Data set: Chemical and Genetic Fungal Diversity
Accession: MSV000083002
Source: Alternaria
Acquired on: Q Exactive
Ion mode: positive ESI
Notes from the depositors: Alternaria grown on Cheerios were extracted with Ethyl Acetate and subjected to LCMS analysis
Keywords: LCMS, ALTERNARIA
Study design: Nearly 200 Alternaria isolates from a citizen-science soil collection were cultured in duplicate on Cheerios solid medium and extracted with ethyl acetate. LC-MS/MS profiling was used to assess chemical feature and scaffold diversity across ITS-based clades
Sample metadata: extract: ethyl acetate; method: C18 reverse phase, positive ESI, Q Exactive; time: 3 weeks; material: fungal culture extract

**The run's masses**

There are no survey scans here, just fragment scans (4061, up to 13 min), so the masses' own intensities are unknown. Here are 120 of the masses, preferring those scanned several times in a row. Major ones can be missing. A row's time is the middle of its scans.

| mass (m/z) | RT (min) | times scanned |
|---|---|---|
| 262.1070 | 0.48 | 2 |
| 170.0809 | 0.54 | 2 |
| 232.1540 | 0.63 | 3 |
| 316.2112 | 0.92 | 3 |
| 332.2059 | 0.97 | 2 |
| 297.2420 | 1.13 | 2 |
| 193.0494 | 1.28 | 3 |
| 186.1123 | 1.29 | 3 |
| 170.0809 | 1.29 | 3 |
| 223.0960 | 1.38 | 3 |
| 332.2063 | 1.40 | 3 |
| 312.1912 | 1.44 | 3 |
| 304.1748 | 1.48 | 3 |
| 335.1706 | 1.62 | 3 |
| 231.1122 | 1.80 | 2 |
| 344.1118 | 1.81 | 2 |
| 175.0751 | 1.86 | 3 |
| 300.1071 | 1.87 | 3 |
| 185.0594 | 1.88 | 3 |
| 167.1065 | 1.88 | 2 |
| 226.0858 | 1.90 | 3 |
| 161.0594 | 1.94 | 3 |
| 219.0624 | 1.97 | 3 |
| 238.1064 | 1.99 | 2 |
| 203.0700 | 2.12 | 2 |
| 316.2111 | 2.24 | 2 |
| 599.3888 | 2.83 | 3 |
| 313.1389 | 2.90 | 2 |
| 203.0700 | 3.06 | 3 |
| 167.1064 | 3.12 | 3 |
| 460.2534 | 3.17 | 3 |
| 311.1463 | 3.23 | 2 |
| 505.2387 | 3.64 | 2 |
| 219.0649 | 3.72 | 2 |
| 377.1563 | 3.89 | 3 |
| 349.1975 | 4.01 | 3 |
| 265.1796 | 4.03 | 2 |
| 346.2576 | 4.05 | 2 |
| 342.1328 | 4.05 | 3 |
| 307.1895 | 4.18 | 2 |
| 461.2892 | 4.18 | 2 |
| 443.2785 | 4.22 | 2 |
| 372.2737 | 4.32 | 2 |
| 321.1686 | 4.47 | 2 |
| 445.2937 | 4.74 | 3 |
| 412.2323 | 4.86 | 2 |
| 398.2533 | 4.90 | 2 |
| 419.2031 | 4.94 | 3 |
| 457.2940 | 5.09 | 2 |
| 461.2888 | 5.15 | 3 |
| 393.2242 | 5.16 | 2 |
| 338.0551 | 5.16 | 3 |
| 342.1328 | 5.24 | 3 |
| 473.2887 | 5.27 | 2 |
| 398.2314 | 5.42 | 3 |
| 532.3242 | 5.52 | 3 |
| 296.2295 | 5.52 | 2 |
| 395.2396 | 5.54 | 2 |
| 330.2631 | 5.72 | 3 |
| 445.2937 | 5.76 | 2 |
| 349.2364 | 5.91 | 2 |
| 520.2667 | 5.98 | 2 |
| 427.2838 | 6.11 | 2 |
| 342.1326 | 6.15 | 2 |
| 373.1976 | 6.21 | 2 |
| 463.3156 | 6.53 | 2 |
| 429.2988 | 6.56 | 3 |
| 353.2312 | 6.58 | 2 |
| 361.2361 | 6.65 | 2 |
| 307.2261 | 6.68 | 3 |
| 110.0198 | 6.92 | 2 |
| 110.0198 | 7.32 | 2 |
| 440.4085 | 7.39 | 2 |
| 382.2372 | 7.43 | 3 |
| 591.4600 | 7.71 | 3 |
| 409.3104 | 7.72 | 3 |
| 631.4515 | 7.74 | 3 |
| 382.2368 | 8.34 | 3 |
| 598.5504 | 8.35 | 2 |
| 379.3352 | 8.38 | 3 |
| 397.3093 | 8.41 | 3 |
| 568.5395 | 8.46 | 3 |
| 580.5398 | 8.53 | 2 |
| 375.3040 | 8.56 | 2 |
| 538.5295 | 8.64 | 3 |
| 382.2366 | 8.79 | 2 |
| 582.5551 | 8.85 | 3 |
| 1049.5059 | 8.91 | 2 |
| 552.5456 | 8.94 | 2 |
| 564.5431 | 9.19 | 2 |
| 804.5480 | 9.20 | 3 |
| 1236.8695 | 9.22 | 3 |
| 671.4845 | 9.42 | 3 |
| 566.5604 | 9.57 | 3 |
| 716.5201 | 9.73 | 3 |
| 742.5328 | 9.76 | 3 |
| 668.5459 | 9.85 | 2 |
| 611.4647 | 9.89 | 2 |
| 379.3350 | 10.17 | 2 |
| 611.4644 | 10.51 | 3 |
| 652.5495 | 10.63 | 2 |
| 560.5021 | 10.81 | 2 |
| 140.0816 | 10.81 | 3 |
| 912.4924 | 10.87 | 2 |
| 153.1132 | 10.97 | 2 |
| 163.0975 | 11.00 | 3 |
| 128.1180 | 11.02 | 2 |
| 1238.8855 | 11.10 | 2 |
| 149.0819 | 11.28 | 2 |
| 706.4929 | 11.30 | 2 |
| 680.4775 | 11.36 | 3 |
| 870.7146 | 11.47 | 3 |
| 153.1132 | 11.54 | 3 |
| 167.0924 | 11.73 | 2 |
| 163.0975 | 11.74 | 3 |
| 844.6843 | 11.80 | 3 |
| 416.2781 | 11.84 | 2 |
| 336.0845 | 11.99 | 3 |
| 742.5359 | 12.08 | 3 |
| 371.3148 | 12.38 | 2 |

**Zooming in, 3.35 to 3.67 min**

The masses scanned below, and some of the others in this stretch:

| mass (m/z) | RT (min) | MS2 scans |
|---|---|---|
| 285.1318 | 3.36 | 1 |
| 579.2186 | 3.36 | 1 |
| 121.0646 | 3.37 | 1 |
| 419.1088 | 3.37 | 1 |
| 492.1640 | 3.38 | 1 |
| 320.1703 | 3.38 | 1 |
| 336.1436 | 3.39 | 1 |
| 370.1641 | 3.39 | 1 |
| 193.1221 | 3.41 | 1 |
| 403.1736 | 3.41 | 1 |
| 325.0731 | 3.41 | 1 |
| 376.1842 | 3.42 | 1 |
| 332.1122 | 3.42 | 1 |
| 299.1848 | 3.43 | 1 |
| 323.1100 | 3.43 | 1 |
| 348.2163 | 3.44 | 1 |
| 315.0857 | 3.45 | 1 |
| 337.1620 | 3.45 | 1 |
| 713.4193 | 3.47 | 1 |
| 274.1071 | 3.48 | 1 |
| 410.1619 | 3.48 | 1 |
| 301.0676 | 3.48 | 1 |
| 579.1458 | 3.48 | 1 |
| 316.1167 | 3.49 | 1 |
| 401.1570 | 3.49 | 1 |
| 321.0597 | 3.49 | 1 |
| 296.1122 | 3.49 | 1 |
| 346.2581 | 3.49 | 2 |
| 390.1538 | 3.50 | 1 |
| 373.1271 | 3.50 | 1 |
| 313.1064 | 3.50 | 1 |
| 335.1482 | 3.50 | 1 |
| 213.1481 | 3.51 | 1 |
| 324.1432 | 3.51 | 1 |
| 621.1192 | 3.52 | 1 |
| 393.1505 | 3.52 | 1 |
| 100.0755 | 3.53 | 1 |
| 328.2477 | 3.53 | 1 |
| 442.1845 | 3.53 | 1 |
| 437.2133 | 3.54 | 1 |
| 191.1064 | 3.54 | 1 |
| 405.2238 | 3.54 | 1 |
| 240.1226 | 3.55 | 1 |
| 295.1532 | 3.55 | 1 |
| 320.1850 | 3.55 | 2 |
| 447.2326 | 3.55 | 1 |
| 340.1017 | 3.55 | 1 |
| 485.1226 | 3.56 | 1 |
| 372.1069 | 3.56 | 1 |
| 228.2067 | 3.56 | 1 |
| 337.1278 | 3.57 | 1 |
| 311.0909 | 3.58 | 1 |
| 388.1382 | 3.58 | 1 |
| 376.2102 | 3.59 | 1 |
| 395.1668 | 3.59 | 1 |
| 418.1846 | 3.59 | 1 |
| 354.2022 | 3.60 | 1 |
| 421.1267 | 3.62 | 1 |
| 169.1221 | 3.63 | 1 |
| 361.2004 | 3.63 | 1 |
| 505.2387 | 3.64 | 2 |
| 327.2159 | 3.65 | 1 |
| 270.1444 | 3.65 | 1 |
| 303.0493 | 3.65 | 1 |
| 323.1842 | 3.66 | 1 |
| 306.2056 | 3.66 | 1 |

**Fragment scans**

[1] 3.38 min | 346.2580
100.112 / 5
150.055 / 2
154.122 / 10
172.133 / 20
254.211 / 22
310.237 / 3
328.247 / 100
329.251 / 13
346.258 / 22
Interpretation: C18H36NO5+; most likely C18H35NO5 as [M+H]+. No structure assigned.

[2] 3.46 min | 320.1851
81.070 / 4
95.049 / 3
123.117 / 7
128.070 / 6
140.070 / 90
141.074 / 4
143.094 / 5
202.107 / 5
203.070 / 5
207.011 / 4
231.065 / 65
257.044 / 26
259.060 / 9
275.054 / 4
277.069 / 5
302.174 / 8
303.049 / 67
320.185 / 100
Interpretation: Assigned ions: 302.174 C18H24NO3+, 140.070 C7H10NO2+. The ion is C18H26NO4+.

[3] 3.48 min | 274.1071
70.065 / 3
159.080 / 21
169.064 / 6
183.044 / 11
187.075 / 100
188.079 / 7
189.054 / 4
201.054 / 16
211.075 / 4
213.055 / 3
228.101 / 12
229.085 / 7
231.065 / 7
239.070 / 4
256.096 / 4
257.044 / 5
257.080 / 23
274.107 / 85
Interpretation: The ion is C15H16NO4+.

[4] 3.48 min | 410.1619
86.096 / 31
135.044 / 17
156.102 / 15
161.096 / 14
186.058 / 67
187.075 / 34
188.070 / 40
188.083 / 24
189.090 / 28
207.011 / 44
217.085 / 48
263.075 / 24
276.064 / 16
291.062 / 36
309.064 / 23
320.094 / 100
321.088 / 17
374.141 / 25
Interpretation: Losses from the precursor: 2 H2O to 374.141. Fragments with one fitting formula: 156.102 C8H14NO2+, 86.096 C5H12N+. Commonly read as 86.096 (leucine or isoleucine immonium), though other structures fit.

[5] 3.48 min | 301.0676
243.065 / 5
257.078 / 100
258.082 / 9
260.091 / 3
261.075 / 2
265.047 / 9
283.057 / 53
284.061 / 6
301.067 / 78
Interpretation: Fragments: 283.057 C14H12NaO5+, 257.078 C13H14NaO4+, 243.065 C14H11O4+. C14H14NaO6+; most likely C14H14O6 as [M+Na]+. No structure assigned.
Possible structures for C14H14O6 [M+Na]+ (probability):
- Alternarienonic acid, COc1cc(O)c(C(=O)O)c(C2=C(C)CC(O)C2=O)c1 (0.12)
- COc1cc(O)c2c(c1)C(C(=O)O)=C(C)CC(O)C2=O (0.03)
- something else (0.85)

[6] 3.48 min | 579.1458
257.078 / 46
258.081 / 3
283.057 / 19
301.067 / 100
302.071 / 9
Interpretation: Elutes with scan 5, and the two masses fit one molecule, C14H14O6, as [M+Na]+ there and [2M+Na]+ here. The ion is then C28H28NaO12+.

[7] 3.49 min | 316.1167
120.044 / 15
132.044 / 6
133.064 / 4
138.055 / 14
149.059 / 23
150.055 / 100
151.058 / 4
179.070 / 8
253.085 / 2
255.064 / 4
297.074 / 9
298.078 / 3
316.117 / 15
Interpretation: Formula C17H17NO5 ([M+H]+), rings plus double bonds: 10. No structure assigned.

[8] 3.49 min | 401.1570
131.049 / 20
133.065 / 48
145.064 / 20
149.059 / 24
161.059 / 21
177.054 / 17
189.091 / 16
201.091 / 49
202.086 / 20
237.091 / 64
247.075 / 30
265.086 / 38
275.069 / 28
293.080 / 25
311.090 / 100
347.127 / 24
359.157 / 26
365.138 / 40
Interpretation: Best ion formula, uncertain: C20H26NaO7+. A better scan would help confirm this.

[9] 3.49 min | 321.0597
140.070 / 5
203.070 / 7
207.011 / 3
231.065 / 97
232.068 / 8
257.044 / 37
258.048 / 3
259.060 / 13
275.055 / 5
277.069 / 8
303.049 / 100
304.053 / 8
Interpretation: C15H13O8+; most likely C15H12O8 as [M+H]+. No structure assigned.

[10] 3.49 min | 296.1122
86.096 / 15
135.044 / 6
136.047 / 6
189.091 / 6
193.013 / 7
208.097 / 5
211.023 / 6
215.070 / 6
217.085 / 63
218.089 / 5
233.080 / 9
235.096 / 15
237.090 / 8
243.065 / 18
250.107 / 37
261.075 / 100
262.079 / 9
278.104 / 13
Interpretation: Appears at about the same time as scan 5, and the two masses fit one molecule, C14H14O6, as [M+Na]+ there and [M+NH4]+ here. That would make the ion C14H18NO6+.

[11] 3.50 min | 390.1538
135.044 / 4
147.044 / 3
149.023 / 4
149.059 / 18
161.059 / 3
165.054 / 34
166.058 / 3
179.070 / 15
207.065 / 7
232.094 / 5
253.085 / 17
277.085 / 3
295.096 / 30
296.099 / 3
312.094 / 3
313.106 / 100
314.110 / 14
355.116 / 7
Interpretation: C20H24NO7+; most likely C20H20O7 as [M+NH4]+. No structure assigned.

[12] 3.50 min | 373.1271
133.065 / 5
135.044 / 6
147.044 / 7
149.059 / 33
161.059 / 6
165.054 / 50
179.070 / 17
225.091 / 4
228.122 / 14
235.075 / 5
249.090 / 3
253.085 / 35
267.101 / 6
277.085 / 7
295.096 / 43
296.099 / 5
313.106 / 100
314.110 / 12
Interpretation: Elutes with scan 11, and the two masses fit one molecule, C20H20O7, as [M+NH4]+ there and [M+H]+ here. So this ion is probably C20H21O7+.

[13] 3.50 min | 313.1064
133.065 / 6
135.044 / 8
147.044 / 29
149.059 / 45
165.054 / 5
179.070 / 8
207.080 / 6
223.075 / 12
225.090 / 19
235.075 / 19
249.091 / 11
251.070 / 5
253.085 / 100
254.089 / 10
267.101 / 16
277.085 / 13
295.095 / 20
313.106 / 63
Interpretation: Fragments: 253.085 C16H13O3+, 149.059 C9H9O2+. The ion is C18H17O5+.

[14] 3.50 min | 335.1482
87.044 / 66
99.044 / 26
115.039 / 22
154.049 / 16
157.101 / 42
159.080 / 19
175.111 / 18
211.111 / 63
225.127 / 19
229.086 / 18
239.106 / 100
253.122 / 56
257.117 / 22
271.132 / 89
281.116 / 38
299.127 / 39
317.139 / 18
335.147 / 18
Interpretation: Fragment formulas: 271.132 C17H19O3+, 253.122 C17H17O2+, 239.106 C16H15O2+, 211.111 C15H15O+, 157.101 C12H13+, 87.044 C4H7O2+. The ion is C18H23O6+.

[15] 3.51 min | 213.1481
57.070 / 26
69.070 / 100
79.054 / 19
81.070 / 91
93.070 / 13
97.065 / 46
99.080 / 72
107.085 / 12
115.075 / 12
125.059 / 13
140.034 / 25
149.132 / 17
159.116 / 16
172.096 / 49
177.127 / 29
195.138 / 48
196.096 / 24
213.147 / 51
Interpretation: The ion is C12H21O3+.

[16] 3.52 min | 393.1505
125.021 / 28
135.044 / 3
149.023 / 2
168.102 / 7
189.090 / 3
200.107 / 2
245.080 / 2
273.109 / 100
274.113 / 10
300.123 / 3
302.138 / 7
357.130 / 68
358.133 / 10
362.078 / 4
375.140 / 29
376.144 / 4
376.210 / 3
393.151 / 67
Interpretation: C18H26NaO8+; most likely C18H26O8 as [M+Na]+. No structure assigned.

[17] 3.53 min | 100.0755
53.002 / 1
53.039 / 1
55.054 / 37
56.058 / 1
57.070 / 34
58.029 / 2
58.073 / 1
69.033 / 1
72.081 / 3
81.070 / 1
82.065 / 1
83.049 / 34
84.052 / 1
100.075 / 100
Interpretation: Fragment formulas: 83.049 C5H7O+, 57.070 C4H9+, 55.054 C4H7+. The ion is C5H10NO+.

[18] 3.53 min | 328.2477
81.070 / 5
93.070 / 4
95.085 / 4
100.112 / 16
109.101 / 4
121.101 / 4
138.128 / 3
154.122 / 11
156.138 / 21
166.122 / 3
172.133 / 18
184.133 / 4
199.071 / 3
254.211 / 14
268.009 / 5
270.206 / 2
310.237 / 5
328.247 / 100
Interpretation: Fragment formulas: 172.133 C9H18NO2+, 156.138 C9H18NO+. The ion is C18H34NO4+.

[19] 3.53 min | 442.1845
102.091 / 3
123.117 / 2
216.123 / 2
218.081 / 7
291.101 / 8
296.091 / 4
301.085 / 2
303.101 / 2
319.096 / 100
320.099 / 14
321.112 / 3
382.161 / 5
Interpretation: Best ion formula, uncertain: C24H28NO7+. Much of the strong signal is not assigned to this ion.

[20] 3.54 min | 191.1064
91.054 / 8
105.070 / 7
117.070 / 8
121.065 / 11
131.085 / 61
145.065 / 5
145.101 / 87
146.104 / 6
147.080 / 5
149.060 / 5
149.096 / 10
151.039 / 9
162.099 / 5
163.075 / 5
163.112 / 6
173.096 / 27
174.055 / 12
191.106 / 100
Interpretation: Fragments: 173.096 C12H13O+, 145.101 C11H13+, 131.085 C10H11+. The ion is C12H15O2+.

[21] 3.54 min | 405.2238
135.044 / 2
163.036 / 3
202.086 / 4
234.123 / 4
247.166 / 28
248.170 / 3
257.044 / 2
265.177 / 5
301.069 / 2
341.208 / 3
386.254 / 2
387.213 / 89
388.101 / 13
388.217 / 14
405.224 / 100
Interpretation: C21H34NaO6+; most likely C21H34O6 as [M+Na]+. No structure assigned.

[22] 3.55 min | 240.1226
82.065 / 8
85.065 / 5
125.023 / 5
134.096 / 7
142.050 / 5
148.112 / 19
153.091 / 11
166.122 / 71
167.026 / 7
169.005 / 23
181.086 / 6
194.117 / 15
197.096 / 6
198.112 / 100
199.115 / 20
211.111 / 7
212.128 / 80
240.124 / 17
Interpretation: Fragment formulas: 212.128 C11H18NO3+, 198.112 C10H16NO3+, 194.117 C11H16NO2+, 166.122 C10H16NO+, 153.091 C9H13O2+, 148.112 C10H14N+. The ion is C12H18NO4+.

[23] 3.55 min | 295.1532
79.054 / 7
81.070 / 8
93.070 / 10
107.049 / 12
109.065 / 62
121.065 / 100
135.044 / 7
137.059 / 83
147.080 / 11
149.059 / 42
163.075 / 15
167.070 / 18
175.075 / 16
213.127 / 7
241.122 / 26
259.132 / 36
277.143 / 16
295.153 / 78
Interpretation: C16H23O5+; most likely C16H22O5 as [M+H]+. No structure assigned.

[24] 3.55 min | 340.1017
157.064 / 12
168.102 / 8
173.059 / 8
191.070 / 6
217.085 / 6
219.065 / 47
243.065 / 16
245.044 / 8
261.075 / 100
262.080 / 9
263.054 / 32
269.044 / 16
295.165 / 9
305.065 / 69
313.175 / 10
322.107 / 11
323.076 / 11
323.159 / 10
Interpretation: Assigned ions: 305.065 C15H13O7+, 263.054 C13H11O6+, 261.075 C14H13O5+, 219.065 C12H11O4+. C15H18NO8+; most likely C15H14O8 as [M+NH4]+. No structure assigned.
Possible structures for C15H14O8 [M+NH4]+ (probability):
- COc1cc(O)c(C(=O)O)c(C2=CC(=O)OC2(C)CC(=O)O)c1 (0.30)
- COc1cc(O)c2c(c1)C1(CC(=O)O)OC(=O)CC1(C)OC2=O (0.16)
- COc1cc(O)c2c(c1)C(=CC(=O)O)C(C)(CC(=O)O)OC2=O (0.14)
- COc1cc(O)c2c(c1)C1(CC(=O)OC1(C)CC(=O)O)OC2=O (0.06)
- something else (0.34)

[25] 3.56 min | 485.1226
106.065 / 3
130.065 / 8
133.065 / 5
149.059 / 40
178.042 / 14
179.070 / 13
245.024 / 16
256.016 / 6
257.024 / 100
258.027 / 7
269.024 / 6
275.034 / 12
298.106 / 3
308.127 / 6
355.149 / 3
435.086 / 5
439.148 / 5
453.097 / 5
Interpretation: Best ion formula, uncertain: C28H21O8+. This ion alone may not settle the call.

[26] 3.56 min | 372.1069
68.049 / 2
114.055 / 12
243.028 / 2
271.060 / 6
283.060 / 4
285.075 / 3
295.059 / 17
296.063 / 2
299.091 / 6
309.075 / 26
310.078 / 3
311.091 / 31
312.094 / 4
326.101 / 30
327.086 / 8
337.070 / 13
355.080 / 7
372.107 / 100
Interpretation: The ion is C19H18NO7+.

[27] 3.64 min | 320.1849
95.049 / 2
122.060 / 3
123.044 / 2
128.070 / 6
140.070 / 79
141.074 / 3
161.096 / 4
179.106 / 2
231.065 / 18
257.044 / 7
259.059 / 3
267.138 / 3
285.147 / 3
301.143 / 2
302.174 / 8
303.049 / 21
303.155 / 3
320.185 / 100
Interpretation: The ion is C18H26NO4+.

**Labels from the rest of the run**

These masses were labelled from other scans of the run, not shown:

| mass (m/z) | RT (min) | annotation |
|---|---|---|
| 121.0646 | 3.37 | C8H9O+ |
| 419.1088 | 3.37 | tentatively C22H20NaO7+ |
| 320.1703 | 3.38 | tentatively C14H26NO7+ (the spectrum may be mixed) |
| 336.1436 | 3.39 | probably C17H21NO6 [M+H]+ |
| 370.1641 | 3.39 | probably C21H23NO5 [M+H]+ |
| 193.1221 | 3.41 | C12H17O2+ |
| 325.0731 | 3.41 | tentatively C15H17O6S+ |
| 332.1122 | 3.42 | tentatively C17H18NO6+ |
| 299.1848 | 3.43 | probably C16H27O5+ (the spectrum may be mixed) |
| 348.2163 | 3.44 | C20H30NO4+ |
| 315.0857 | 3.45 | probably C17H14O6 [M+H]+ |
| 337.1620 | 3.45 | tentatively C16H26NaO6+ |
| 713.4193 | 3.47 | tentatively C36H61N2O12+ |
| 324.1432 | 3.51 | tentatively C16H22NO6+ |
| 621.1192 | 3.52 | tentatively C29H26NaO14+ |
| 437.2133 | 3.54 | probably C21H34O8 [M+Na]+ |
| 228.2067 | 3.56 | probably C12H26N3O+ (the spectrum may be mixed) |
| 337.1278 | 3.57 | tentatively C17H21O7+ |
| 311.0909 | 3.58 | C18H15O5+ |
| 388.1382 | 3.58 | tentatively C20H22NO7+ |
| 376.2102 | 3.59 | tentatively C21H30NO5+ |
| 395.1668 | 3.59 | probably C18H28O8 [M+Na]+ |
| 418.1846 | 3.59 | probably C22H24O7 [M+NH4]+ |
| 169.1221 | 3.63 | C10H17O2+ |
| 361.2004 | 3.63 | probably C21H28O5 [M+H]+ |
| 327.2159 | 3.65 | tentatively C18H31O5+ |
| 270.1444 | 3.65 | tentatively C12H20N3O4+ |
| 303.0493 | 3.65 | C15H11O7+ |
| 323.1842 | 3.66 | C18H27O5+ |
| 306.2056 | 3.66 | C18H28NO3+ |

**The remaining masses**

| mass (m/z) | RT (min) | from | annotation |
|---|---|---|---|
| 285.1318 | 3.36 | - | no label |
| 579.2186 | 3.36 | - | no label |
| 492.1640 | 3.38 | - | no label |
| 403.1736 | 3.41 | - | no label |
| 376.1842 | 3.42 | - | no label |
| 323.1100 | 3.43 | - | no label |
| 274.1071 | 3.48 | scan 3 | C15H16NO4+ |
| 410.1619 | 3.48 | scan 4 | no label |
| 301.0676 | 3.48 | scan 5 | probably C14H14O6 [M+Na]+ |
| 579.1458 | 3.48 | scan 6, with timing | probably [2M+Na]+ of the molecule that gives 301.0676 (C14H14O6) |
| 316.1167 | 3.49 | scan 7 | probably C17H17NO5 [M+H]+ |
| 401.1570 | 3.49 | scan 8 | tentatively C20H26NaO7+ |
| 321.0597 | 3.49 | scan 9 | probably C15H12O8 [M+H]+ |
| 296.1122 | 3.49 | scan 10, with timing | probably [M+NH4]+ of the molecule that gives 301.0676 (C14H14O6) |
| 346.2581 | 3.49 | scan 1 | probably C18H35NO5 [M+H]+ |
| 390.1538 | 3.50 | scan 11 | probably C20H20O7 [M+NH4]+ |
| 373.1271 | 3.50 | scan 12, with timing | probably [M+H]+ of the molecule that gives 390.1538 (C20H20O7) |
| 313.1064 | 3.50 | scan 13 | C18H17O5+ |
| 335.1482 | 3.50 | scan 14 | C18H23O6+ |
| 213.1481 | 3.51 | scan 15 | C12H21O3+ |
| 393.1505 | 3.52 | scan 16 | probably C18H26O8 [M+Na]+ |
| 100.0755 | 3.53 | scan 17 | C5H10NO+ |
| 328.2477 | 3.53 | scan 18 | C18H34NO4+ |
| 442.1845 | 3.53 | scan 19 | tentatively C24H28NO7+ (the spectrum may be mixed) |
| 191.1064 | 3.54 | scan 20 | C12H15O2+ |
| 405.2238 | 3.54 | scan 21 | probably C21H34O6 [M+Na]+ |
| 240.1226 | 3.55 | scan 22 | C12H18NO4+ |
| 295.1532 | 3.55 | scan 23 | probably C16H22O5 [M+H]+ |
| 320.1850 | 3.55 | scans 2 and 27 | probably C18H26NO4+ |
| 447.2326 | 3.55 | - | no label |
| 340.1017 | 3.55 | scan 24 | probably C15H14O8 [M+NH4]+ |
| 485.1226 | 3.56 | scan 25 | tentatively C28H21O8+ |
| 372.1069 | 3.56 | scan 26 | C19H18NO7+ |
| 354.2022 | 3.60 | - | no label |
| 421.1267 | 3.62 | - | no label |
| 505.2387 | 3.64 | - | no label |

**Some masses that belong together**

- At 3.48 min, 3 masses probably come from one molecule, C14H14O6: 301.0676 [M+Na]+, 296.1122 [M+NH4]+ and 579.1458 [2M+Na]+.
- At 3.50 min, 2 masses probably come from one molecule, C20H20O7: 390.1538 [M+NH4]+ and 373.1271 [M+H]+.